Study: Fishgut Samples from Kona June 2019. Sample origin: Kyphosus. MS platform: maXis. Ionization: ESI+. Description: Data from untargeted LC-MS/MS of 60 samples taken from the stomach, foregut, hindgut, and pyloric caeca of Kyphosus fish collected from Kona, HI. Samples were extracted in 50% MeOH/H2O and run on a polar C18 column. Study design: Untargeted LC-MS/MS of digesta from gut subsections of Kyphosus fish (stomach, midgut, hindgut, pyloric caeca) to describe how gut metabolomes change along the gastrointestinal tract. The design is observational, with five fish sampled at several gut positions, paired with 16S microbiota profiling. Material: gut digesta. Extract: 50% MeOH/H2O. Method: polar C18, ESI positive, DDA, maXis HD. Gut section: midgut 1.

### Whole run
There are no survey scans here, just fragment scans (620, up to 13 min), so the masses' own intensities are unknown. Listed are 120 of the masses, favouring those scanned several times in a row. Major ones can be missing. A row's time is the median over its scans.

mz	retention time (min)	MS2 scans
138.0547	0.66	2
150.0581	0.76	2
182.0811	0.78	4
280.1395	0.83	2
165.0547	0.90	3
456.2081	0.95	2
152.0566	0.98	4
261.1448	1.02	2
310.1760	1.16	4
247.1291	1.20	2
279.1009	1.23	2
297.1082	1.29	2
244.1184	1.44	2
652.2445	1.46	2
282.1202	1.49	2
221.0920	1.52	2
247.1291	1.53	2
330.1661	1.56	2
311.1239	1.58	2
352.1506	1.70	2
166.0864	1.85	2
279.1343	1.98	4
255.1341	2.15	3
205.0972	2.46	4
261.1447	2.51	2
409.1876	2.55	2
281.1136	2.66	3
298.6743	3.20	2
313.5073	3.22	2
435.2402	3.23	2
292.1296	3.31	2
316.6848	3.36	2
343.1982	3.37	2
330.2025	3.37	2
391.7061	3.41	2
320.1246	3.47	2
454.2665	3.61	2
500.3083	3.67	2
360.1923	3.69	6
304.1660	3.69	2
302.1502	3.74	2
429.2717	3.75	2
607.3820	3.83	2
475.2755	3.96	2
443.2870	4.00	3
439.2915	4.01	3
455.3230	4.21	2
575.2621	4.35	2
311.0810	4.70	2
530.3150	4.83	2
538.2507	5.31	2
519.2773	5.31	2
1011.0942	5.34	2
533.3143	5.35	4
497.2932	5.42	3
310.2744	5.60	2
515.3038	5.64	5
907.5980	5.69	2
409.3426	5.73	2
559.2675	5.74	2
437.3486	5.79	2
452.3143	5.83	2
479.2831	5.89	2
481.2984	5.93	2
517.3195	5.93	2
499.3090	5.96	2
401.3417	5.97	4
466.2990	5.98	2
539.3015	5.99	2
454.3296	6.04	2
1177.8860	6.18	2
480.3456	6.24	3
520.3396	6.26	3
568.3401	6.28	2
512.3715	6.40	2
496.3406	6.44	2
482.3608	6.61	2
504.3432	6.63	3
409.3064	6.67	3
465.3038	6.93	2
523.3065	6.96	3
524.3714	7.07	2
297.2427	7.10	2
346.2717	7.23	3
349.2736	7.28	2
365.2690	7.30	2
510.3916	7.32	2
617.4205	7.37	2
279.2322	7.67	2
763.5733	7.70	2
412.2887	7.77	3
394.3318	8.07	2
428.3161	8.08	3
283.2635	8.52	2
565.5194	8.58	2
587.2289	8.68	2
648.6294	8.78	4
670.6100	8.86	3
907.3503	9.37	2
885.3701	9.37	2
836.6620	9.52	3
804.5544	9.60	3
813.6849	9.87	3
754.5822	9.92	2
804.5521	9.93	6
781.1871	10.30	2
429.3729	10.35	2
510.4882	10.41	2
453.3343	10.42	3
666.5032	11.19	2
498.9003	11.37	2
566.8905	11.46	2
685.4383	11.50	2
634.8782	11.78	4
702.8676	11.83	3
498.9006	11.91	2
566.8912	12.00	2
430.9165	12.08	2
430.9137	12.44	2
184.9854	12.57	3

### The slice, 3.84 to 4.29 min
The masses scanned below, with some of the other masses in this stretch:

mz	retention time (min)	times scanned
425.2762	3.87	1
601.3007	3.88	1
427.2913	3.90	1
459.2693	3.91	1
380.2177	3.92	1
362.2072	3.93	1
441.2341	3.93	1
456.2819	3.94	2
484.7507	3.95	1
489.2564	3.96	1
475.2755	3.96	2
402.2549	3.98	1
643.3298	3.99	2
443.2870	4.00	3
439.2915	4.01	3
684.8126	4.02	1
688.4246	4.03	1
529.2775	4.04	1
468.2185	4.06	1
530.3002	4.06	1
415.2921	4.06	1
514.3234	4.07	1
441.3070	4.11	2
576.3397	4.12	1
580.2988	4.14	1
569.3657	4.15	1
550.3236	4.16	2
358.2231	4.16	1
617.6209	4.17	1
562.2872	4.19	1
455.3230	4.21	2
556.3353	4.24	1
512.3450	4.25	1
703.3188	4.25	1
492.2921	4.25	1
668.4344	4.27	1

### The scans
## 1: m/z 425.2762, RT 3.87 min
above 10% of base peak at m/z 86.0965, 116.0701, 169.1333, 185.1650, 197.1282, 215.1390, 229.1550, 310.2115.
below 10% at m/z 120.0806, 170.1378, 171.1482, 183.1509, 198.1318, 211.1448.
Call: C21H37N4O5+; most likely C21H36N4O5 as [M+H]+. No structure assigned.
Annotated peaks: 86.0965 C5H12N+; 116.0701 C5H10NO2+; 120.0806 C8H10N+; 169.1333 C9H17N2O+; 171.1482 C9H19N2O+; 185.1650 C10H21N2O+; 197.1282 C10H17N2O2+; 211.1448 C11H19N2O2+; 215.1390 C10H19N2O3+; 229.1550 C11H21N2O3+ (loss of C10H16N2O2); 310.2115 C16H28N3O3+ (loss of C5H9NO2)
Chance of each structure for C21H36N4O5 [M+H]+: CC(C)CC(NC(=O)C(NC(=O)C1CCCN1)C(C)C)C(=O)N1CCCC1C(=O)O (in silico): 0.07; CCC(C)C(NC(=O)C(NC(=O)C1CCCN1)C(C)C)C(=O)N1CCCC1C(=O)O (in silico): 0.05; not listed: 0.88

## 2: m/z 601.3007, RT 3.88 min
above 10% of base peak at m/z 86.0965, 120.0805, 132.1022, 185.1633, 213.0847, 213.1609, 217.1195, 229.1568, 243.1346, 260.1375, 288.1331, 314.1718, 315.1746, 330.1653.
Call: Low-mass fragments fit 132.1022 C6H14NO2+, 120.0805 C8H10N+, 86.0965 C5H12N+. Often a marker: 120.0805 (phenylalanine immonium); isomers are possible. No formula scored well. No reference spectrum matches.

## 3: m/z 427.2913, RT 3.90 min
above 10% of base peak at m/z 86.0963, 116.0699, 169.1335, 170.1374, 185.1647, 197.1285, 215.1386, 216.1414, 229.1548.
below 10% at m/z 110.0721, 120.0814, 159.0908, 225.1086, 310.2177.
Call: C21H39N4O5+; most likely C21H38N4O5 as [M+H]+. No structure assigned.
Annotated peaks: 86.0963 C5H12N+; 116.0699 C5H10NO2+; 120.0814 C8H10N+; 159.0908 C10H11N2+; 169.1335 C9H17N2O+; 185.1647 C10H21N2O+; 197.1285 C10H17N2O2+; 215.1386 C10H19N2O3+; 229.1548 C11H21N2O3+ (loss of C10H18N2O2)
Chance of each structure for C21H38N4O5 [M+H]+: CC(C)CC(NC(=O)C(N)C(C)C)C(=O)N1CCCC1C(=O)NC(C(=O)O)C(C)C: 0.06; CCC(C)C(NC(=O)C(N)C(C)C)C(=O)N1CCCC1C(=O)NC(C(=O)O)C(C)C (in silico): 0.05; CC(C)CC(N)C(=O)NC(C(=O)N1CCCC1C(=O)NC(C(=O)O)C(C)C)C(C)C (in silico): 0.03; not listed: 0.86

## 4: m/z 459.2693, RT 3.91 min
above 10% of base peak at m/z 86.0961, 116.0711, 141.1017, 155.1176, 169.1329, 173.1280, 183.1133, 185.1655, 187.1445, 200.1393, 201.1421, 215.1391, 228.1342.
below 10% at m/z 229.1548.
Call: Low-mass fragments fit 155.1176 C8H15N2O+, 116.0711 C5H10NO2+, 86.0961 C5H12N+. Often a marker: 86.0961 (leucine or isoleucine immonium); isomers are possible. No formula scored well. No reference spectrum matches.

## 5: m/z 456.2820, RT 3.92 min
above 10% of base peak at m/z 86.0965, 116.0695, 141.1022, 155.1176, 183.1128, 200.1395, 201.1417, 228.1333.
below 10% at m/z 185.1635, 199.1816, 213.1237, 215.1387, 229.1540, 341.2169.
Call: C21H38N5O6+; most likely C21H37N5O6 as [M+H]+. No structure assigned.
Annotated peaks: 86.0965 C5H12N+; 116.0695 C5H10NO2+; 141.1022 C7H13N2O+; 155.1176 C8H15N2O+; 183.1128 C9H15N2O2+; 200.1395 C9H18N3O2+; 213.1237 C10H17N2O3+; 215.1387 C10H19N2O3+; 228.1333 C10H18N3O3+; 229.1540 C11H21N2O3+
Chance of each structure for C21H37N5O6 [M+H]+: CC(C)CC(NC(=O)C(N)CC(N)=O)C(=O)NC(CC(C)C)C(=O)N1CCCC1C(=O)O (in silico): 0.05; CCC(C)C(NC(=O)C(N)CC(N)=O)C(=O)NC(CC(C)C)C(=O)N1CCCC1C(=O)O (in silico): 0.04; CCC(C)C(NC(=O)C(CC(C)C)NC(=O)C(N)CC(N)=O)C(=O)N1CCCC1C(=O)O (in silico): 0.03; not listed: 0.88

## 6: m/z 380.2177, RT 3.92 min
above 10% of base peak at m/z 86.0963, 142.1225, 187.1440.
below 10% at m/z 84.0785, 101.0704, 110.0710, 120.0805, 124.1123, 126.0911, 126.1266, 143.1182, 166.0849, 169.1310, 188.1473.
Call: C19H30N3O5+; most likely C19H29N3O5 as [M+H]+. No structure assigned.
Annotated peaks: 86.0963 C5H12N+; 101.0704 C4H9N2O+; 120.0805 C8H10N+; 142.1225 C8H16NO+; 143.1182 C7H15N2O+; 187.1440 C9H19N2O2+ (loss of C10H11NO3)
Chance of each structure for C19H29N3O5 [M+H]+: Thr-Ile-Phe, CCC(C)C(NC(=O)C(N)C(C)O)C(=O)NC(Cc1ccccc1)C(=O)O: 0.44; Thr-Leu-Phe, CC(C)CC(NC(=O)C(N)C(C)O)C(=O)NC(Cc1ccccc1)C(=O)O: 0.07; not listed: 0.49

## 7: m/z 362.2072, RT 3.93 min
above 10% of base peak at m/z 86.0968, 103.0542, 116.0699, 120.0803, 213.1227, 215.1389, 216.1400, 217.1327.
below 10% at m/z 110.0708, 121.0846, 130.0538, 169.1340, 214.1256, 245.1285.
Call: Tentatively Phe-Pro-Val, CC(C)C(NC(=O)C1CCCN1C(=O)C(N)Cc1ccccc1)C(=O)O or a related isomer (C19H27N3O4, [M+H]+). This scan alone may not settle the call.
Annotated peaks: 86.0968 C5H12N+; 103.0542 C8H7+; 110.0708 C5H8N3+; 116.0699 C5H10NO2+; 120.0803 C8H10N+; 169.1340 C9H17N2O+ (loss of C10H11NO3); 213.1227 C10H17N2O3+ (loss of C9H11NO); 215.1389 C10H19N2O3+ (loss of C9H9NO); 217.1327 C13H17N2O+ (loss of C6H11NO3); 245.1285 C14H17N2O2+ (loss of C5H11NO2)

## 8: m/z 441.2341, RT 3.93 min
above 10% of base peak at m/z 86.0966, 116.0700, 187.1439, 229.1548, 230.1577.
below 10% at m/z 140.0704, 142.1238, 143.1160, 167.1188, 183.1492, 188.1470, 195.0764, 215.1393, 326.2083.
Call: Tentative composition C20H33N4O7+.
Annotated peaks: 86.0966 C5H12N+; 116.0700 C5H10NO2+; 140.0704 C7H10NO2+; 183.1492 C10H19N2O+; 187.1439 C9H19N2O2+; 215.1393 C10H19N2O3+; 229.1548 C11H21N2O3+

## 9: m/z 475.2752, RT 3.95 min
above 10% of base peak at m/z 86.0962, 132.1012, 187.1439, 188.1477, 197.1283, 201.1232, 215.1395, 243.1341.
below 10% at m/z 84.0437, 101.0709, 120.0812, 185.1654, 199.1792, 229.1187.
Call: C21H39N4O8+; most likely C21H38N4O8 as [M+H]+. No structure assigned.
Annotated peaks: 84.0437 C4H6NO+; 86.0962 C5H12N+; 101.0709 C4H9N2O+; 120.0812 C8H10N+; 132.1012 C6H14NO2+; 185.1654 C10H21N2O+; 187.1439 C9H19N2O2+; 197.1283 C10H17N2O2+; 199.1792 C11H23N2O+; 201.1232 C9H17N2O3+; 215.1395 C10H19N2O3+; 229.1187 C10H17N2O4+; 243.1341 C11H19N2O4+

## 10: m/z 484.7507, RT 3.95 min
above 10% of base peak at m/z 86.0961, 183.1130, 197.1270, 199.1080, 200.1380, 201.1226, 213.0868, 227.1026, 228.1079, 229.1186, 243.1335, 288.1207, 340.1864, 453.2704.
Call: Low-mass fragments fit 86.0961 C5H12N+. Often a marker: 86.0961 (leucine or isoleucine immonium); isomers are possible. No formula scored well. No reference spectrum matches.

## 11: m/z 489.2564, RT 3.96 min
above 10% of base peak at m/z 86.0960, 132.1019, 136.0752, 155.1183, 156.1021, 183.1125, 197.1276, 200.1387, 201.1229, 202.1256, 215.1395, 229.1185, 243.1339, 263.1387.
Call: Tentative composition C21H37N4O9+.
Annotated peaks: 86.0960 C5H12N+; 132.1019 C6H14NO2+; 136.0752 C8H10NO+; 155.1183 C8H15N2O+; 156.1021 C8H14NO2+; 183.1125 C9H15N2O2+; 197.1276 C10H17N2O2+; 200.1387 C9H18N3O2+; 201.1229 C9H17N2O3+; 215.1395 C10H19N2O3+; 229.1185 C10H17N2O4+; 243.1339 C11H19N2O4+; 263.1387 C14H19N2O3+

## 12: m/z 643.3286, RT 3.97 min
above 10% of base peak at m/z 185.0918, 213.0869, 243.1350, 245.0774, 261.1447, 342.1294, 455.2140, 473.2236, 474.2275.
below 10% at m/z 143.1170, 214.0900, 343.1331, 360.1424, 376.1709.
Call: C28H47N6O11+; most likely C28H46N6O11 as [M+H]+. No structure assigned.
Annotated peaks: 143.1170 C7H15N2O+; 185.0918 C8H13N2O3+; 213.0869 C9H13N2O4+; 243.1350 C12H15N6+; 342.1294 C14H20N3O7+; 376.1709 C15H26N3O8+; 455.2140 C20H31N4O8+ (loss of C8H16N2O3); 473.2236 C20H33N4O9+ (loss of C8H14N2O2)

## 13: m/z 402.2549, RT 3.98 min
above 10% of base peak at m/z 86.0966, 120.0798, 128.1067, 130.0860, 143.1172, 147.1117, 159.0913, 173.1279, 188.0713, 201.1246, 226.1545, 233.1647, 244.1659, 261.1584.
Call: Low-mass fragments fit 159.0913 C10H11N2+, 130.0860 C6H12NO2+, 128.1067 C7H14NO+, 86.0966 C5H12N+. Often a marker: 159.0913 (tryptophan immonium), 86.0966 (leucine or isoleucine immonium); isomers are possible. No formula scored well. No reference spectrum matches.

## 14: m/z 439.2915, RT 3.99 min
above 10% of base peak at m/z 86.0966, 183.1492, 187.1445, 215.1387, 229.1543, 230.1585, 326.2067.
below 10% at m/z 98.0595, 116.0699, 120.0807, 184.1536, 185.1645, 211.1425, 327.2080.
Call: C22H39N4O5+; most likely C22H38N4O5 as [M+H]+. No structure assigned.
Annotated peaks: 86.0966 C5H12N+; 98.0595 C5H8NO+; 116.0699 C5H10NO2+; 120.0807 C8H10N+; 183.1492 C10H19N2O+; 185.1645 C10H21N2O+; 187.1445 C9H19N2O2+; 215.1387 C10H19N2O3+; 229.1543 C11H21N2O3+; 326.2067 C16H28N3O4+ (loss of C6H11NO)
Chance of each structure for C22H38N4O5 [M+H]+: CC(C)CC(N)C(=O)N1CCCC1C(=O)N1CCCC1C(=O)NC(CC(C)C)C(=O)O: 0.13; CCC(C)C(N)C(=O)N1CCCC1C(=O)N1CCCC1C(=O)NC(CC(C)C)C(=O)O (in silico): 0.06; CCC(C)C(N)C(=O)N1CCCC1C(=O)N1CCCC1C(=O)NC(C(=O)O)C(C)CC (in silico): 0.05; CCC(C)C(NC(=O)C1CCCN1C(=O)C1CCCN1C(=O)C(N)CC(C)C)C(=O)O (in silico): 0.04; not listed: 0.72

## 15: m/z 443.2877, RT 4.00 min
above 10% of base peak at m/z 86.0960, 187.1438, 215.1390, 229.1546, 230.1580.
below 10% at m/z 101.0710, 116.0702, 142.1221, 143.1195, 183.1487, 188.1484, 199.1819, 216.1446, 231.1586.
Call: C21H39N4O6+; most likely C21H38N4O6 as [M+H]+. No structure assigned.
Annotated peaks: 86.0960 C5H12N+; 101.0710 C4H9N2O+; 116.0702 C5H10NO2+; 183.1487 C10H19N2O+; 187.1438 C9H19N2O2+; 215.1390 C10H19N2O3+; 229.1546 C11H21N2O3+

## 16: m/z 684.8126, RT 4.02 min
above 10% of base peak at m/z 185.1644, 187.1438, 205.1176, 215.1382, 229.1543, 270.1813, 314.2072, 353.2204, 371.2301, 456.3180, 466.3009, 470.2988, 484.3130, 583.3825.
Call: No formula scored well. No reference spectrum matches.

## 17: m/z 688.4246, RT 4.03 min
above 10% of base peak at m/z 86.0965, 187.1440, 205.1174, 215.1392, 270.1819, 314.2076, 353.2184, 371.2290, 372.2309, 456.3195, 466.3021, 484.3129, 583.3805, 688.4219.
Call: C31H58N7O10+; most likely C31H57N7O10 as [M+H]+. No structure assigned.
Annotated peaks: 86.0965 C5H12N+; 187.1440 C9H19N2O2+; 205.1174 C8H17N2O4+; 215.1392 C10H19N2O3+; 353.2184 C17H29N4O4+; 371.2290 C17H31N4O5+; 456.3195 C24H44N2O6+•; 583.3805 C28H51N6O7+ (loss of C3H7NO3); 688.4219 C31H58N7O10+ precursor

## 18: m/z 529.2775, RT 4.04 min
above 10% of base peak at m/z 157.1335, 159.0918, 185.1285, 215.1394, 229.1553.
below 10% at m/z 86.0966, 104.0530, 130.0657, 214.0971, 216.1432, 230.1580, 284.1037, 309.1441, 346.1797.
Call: Low-mass fragments fit 159.0918 C10H11N2+, 157.1335 C8H17N2O+, 86.0966 C5H12N+. Often a marker: 159.0918 (tryptophan immonium); isomers are possible. No formula scored well. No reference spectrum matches.

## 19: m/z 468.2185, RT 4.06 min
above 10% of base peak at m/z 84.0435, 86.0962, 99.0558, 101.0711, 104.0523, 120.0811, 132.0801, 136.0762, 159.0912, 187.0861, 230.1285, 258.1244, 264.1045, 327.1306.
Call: Low-mass fragments fit 159.0912 C10H11N2+, 136.0762 C8H10NO+, 132.0801 C9H10N+, 120.0811 C8H10N+, 101.0711 C4H9N2O+, 99.0558 C4H7N2O+, 86.0962 C5H12N+. Often a marker: 159.0912 (tryptophan immonium), 136.0762 (tyrosine immonium), 120.0811 (phenylalanine immonium); isomers are possible. No formula scored well. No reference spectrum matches.

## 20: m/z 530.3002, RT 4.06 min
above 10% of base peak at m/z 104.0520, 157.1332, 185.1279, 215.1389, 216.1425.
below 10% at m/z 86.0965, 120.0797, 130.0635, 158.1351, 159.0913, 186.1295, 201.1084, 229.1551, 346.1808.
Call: Low-mass fragments fit 157.1332 C8H17N2O+, 86.0965 C5H12N+. No formula scored well. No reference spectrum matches.

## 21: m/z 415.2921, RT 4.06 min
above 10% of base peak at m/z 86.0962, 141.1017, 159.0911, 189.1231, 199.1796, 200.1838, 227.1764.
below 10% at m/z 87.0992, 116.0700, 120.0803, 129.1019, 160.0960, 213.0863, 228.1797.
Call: C20H39N4O5+; most likely C20H38N4O5 as [M+H]+. No structure assigned. Class: Polypeptides.
Annotated peaks: 86.0962 C5H12N+; 116.0700 C5H10NO2+; 120.0803 C8H10N+; 129.1019 C6H13N2O+; 141.1017 C7H13N2O+; 159.0911 C10H11N2+; 189.1231 C8H17N2O3+; 199.1796 C11H23N2O+; 213.0863 C9H13N2O4+

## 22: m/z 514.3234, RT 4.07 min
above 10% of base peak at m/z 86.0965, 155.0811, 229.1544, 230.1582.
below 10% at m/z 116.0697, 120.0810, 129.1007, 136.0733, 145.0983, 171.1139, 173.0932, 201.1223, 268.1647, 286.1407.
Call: C24H44N5O7+; most likely C24H43N5O7 as [M+H]+. No structure assigned.
Annotated peaks: 86.0965 C5H12N+; 116.0697 C5H10NO2+; 120.0810 C8H10N+; 155.0811 C7H11N2O2+; 201.1223 C9H17N2O3+; 229.1544 C11H21N2O3+; 268.1647 C13H22N3O3+

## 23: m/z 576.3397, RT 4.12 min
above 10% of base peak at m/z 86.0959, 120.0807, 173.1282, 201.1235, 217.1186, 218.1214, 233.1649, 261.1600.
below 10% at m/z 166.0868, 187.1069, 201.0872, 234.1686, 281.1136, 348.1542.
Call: C29H46N5O7+; most likely C29H45N5O7 as [M+H]+. No structure assigned.
Annotated peaks: 86.0959 C5H12N+; 120.0807 C8H10N+; 166.0868 C9H12NO2+; 173.1282 C8H17N2O2+; 187.1069 C8H15N2O3+; 201.0872 C8H13N2O4+; 201.1235 C9H17N2O3+; 217.1186 C9H17N2O4+; 233.1649 C14H21N2O+; 261.1600 C15H21N2O2+; 281.1136 C13H17N2O5+; 348.1542 C17H22N3O5+
Chance of each structure for C29H45N5O7 [M+H]+: CCC(C)C(NC(=O)C(N)Cc1ccccc1)C(=O)NC(C(=O)N1CCCC1C(=O)NC(C(=O)O)C(C)O)C(C)C (in silico): 0.09; CC(C)CC(NC(=O)C(N)Cc1ccccc1)C(=O)NC(C(=O)N1CCCC1C(=O)NC(C(=O)O)C(C)O)C(C)C (in silico): 0.03; not listed: 0.88

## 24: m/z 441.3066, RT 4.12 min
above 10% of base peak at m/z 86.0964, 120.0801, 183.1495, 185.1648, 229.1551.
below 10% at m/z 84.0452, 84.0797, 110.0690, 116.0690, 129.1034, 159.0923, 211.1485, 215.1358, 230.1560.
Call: C22H41N4O5+; most likely C22H40N4O5 as [M+H]+. No structure assigned.
Annotated peaks: 84.0452 C4H6NO+; 84.0797 C5H10N+; 86.0964 C5H12N+; 120.0801 C8H10N+; 159.0923 C10H11N2+; 183.1495 C10H19N2O+; 185.1648 C10H21N2O+; 211.1485 C16H19+; 229.1551 C11H21N2O3+

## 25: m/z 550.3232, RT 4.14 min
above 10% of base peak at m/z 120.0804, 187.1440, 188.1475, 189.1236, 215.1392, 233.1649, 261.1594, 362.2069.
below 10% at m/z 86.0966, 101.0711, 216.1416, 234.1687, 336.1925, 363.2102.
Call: C27H44N5O7+; most likely C27H43N5O7 as [M+H]+. No structure assigned. Class: Polypeptides.
Annotated peaks: 86.0966 C5H12N+; 101.0711 C4H9N2O+; 120.0804 C8H10N+; 187.1440 C9H19N2O2+; 189.1236 C8H17N2O3+; 215.1392 C10H19N2O3+; 233.1649 C14H21N2O+; 261.1594 C15H21N2O2+; 362.2069 C19H28N3O4+ (loss of C8H16N2O3)

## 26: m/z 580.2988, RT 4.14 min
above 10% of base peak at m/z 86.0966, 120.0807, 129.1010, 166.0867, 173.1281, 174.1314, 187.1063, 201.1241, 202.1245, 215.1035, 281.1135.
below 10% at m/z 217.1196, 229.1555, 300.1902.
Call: C27H42N5O9+; most likely C27H41N5O9 as [M+H]+. No structure assigned.
Annotated peaks: 86.0966 C5H12N+; 120.0807 C8H10N+; 166.0867 C9H12NO2+; 173.1281 C8H17N2O2+; 201.1241 C9H17N2O3+; 281.1135 C13H17N2O5+; 300.1902 C14H26N3O4+
Chance of each structure for C27H41N5O9 [M+H]+: CC(C)CC(NC(=O)C(N)CO)C(=O)NC(C(=O)NC(CC(=O)O)C(=O)NC(Cc1ccccc1)C(=O)O)C(C)C (in silico): 0.07; CCC(C)C(NC(=O)C(N)CO)C(=O)NC(C(=O)NC(CC(=O)O)C(=O)NC(Cc1ccccc1)C(=O)O)C(C)C (in silico): 0.04; not listed: 0.89

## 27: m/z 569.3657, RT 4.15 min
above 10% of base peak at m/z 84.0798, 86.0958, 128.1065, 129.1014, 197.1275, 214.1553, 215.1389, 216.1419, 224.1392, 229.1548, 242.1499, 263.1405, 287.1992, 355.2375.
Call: C27H49N6O7+; most likely C27H48N6O7 as [M+H]+. No structure assigned.
Annotated peaks: 84.0798 C5H10N+; 86.0958 C5H12N+; 128.1065 C7H14NO+; 129.1014 C6H13N2O+; 197.1275 C10H17N2O2+; 214.1553 C10H20N3O2+; 215.1389 C10H19N2O3+; 224.1392 C11H18N3O2+; 229.1548 C11H21N2O3+; 242.1499 C11H20N3O3+; 263.1405 C17H17N3+•

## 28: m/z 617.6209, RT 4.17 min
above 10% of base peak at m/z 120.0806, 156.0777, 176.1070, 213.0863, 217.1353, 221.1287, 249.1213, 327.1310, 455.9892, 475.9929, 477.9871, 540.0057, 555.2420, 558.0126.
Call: Low-mass fragments fit 120.0806 C8H10N+. Often a marker: 120.0806 (phenylalanine immonium); isomers are possible. No formula scored well. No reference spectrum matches.

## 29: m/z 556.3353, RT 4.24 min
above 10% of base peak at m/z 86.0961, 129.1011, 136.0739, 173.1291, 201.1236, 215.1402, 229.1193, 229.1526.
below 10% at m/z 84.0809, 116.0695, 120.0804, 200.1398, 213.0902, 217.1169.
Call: Low-mass fragments fit 120.0804 C8H10N+, 86.0961 C5H12N+, 84.0809 C5H10N+. No formula scored well. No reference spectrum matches.

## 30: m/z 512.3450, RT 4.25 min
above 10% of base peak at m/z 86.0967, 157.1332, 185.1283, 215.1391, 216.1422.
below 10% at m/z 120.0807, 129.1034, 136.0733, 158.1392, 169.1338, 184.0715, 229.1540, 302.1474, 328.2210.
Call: C25H46N5O6+; most likely C25H45N5O6 as [M+H]+. No structure assigned.
Annotated peaks: 86.0967 C5H12N+; 157.1332 C8H17N2O+; 184.0715 C7H10N3O3+; 185.1283 C9H17N2O2+; 215.1391 C10H19N2O3+; 229.1540 C11H21N2O3+
Chance of each structure for C25H45N5O6 [M+H]+: CCC(C)C(NC(=O)C(C)N)C(=O)NC(CC(C)C)C(=O)N1CCCC1C(=O)NC(C(=O)O)C(C)C (in silico): 0.04; CC(C)CC(NC(=O)C(C)N)C(=O)NC(CC(C)C)C(=O)N1CCCC1C(=O)NC(C(=O)O)C(C)C (in silico): 0.04; CCC(C)C(NC(=O)C(C)N)C(=O)NC(C(=O)N1CCCC1C(=O)NC(C(=O)O)C(C)C)C(C)CC (in silico): 0.03; not listed: 0.89

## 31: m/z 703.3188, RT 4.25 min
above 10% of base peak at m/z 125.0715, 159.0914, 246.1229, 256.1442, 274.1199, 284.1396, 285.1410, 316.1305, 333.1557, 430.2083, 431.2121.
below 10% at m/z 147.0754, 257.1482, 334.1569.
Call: [M+H]+ of C35H42N8O8; probably NC(=O)CCC(NC(=O)C(Cc1c[nH]c2ccccc12)NC(=O)C1CCCN1C(=O)C(Cc1c[nH]c2ccccc12)NC(=O)C(N)CO)C(=O)O or a near isomer. Class: Polypeptides.
Annotated peaks: 125.0715 C6H9N2O+; 147.0754 C5H11N2O3+; 159.0914 C10H11N2+; 246.1229 C13H16N3O2+; 256.1442 C15H18N3O+; 284.1396 C16H18N3O2+; 316.1305 C17H14N7+; 430.2083 C21H28N5O5+

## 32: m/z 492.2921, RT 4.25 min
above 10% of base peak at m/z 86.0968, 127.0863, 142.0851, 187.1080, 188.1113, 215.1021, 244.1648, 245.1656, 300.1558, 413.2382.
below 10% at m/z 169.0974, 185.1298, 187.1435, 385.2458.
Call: Low-mass fragments fit 169.0974 C8H13N2O2+, 127.0863 C6H11N2O+, 86.0968 C5H12N+. Often a marker: 86.0968 (leucine or isoleucine immonium); isomers are possible. No formula scored well. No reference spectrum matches.

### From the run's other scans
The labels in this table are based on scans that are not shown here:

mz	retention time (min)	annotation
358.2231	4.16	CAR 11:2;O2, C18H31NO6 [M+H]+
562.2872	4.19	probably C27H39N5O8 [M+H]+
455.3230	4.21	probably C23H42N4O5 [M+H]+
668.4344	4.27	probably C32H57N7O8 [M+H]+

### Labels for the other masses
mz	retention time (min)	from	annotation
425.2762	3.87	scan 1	probably C21H36N4O5 [M+H]+
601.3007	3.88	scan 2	unknown
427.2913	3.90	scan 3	probably C21H38N4O5 [M+H]+
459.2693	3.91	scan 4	unknown
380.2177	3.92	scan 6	probably C19H29N3O5 [M+H]+
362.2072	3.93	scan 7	tentatively Phe-Pro-Val or an isomer, C19H27N3O4 [M+H]+
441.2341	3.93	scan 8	tentatively C20H33N4O7+
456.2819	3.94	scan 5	probably C21H37N5O6 [M+H]+
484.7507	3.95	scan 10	unknown
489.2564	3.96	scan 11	tentatively C21H37N4O9+
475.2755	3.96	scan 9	probably C21H38N4O8 [M+H]+
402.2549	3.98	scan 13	unknown
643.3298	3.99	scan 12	probably C28H46N6O11 [M+H]+
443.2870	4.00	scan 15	probably C21H38N4O6 [M+H]+
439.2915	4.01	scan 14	probably C22H38N4O5 [M+H]+
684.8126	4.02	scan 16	unknown
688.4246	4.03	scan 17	probably C31H57N7O10 [M+H]+
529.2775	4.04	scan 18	unknown
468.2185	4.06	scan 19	unknown
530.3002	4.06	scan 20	unknown
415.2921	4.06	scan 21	probably C20H38N4O5 [M+H]+
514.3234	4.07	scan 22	probably C24H43N5O7 [M+H]+
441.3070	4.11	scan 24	probably C22H40N4O5 [M+H]+
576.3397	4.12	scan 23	probably C29H45N5O7 [M+H]+
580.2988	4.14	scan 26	probably C27H41N5O9 [M+H]+
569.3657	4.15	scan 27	probably C27H48N6O7 [M+H]+
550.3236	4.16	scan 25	probably C27H43N5O7 [M+H]+
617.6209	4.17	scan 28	unknown
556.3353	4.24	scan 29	unknown
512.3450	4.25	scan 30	probably C25H45N5O6 [M+H]+
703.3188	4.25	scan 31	likely NC(=O)CCC(NC(=O)C(Cc1c[nH]c2ccccc12)NC(=O)C1CCCN1C(=O)C(Cc1c[nH]c2ccccc12)NC(=O)C(N)CO)C(=O)O or an isomer, C35H42N8O8 [M+H]+
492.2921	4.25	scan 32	unknown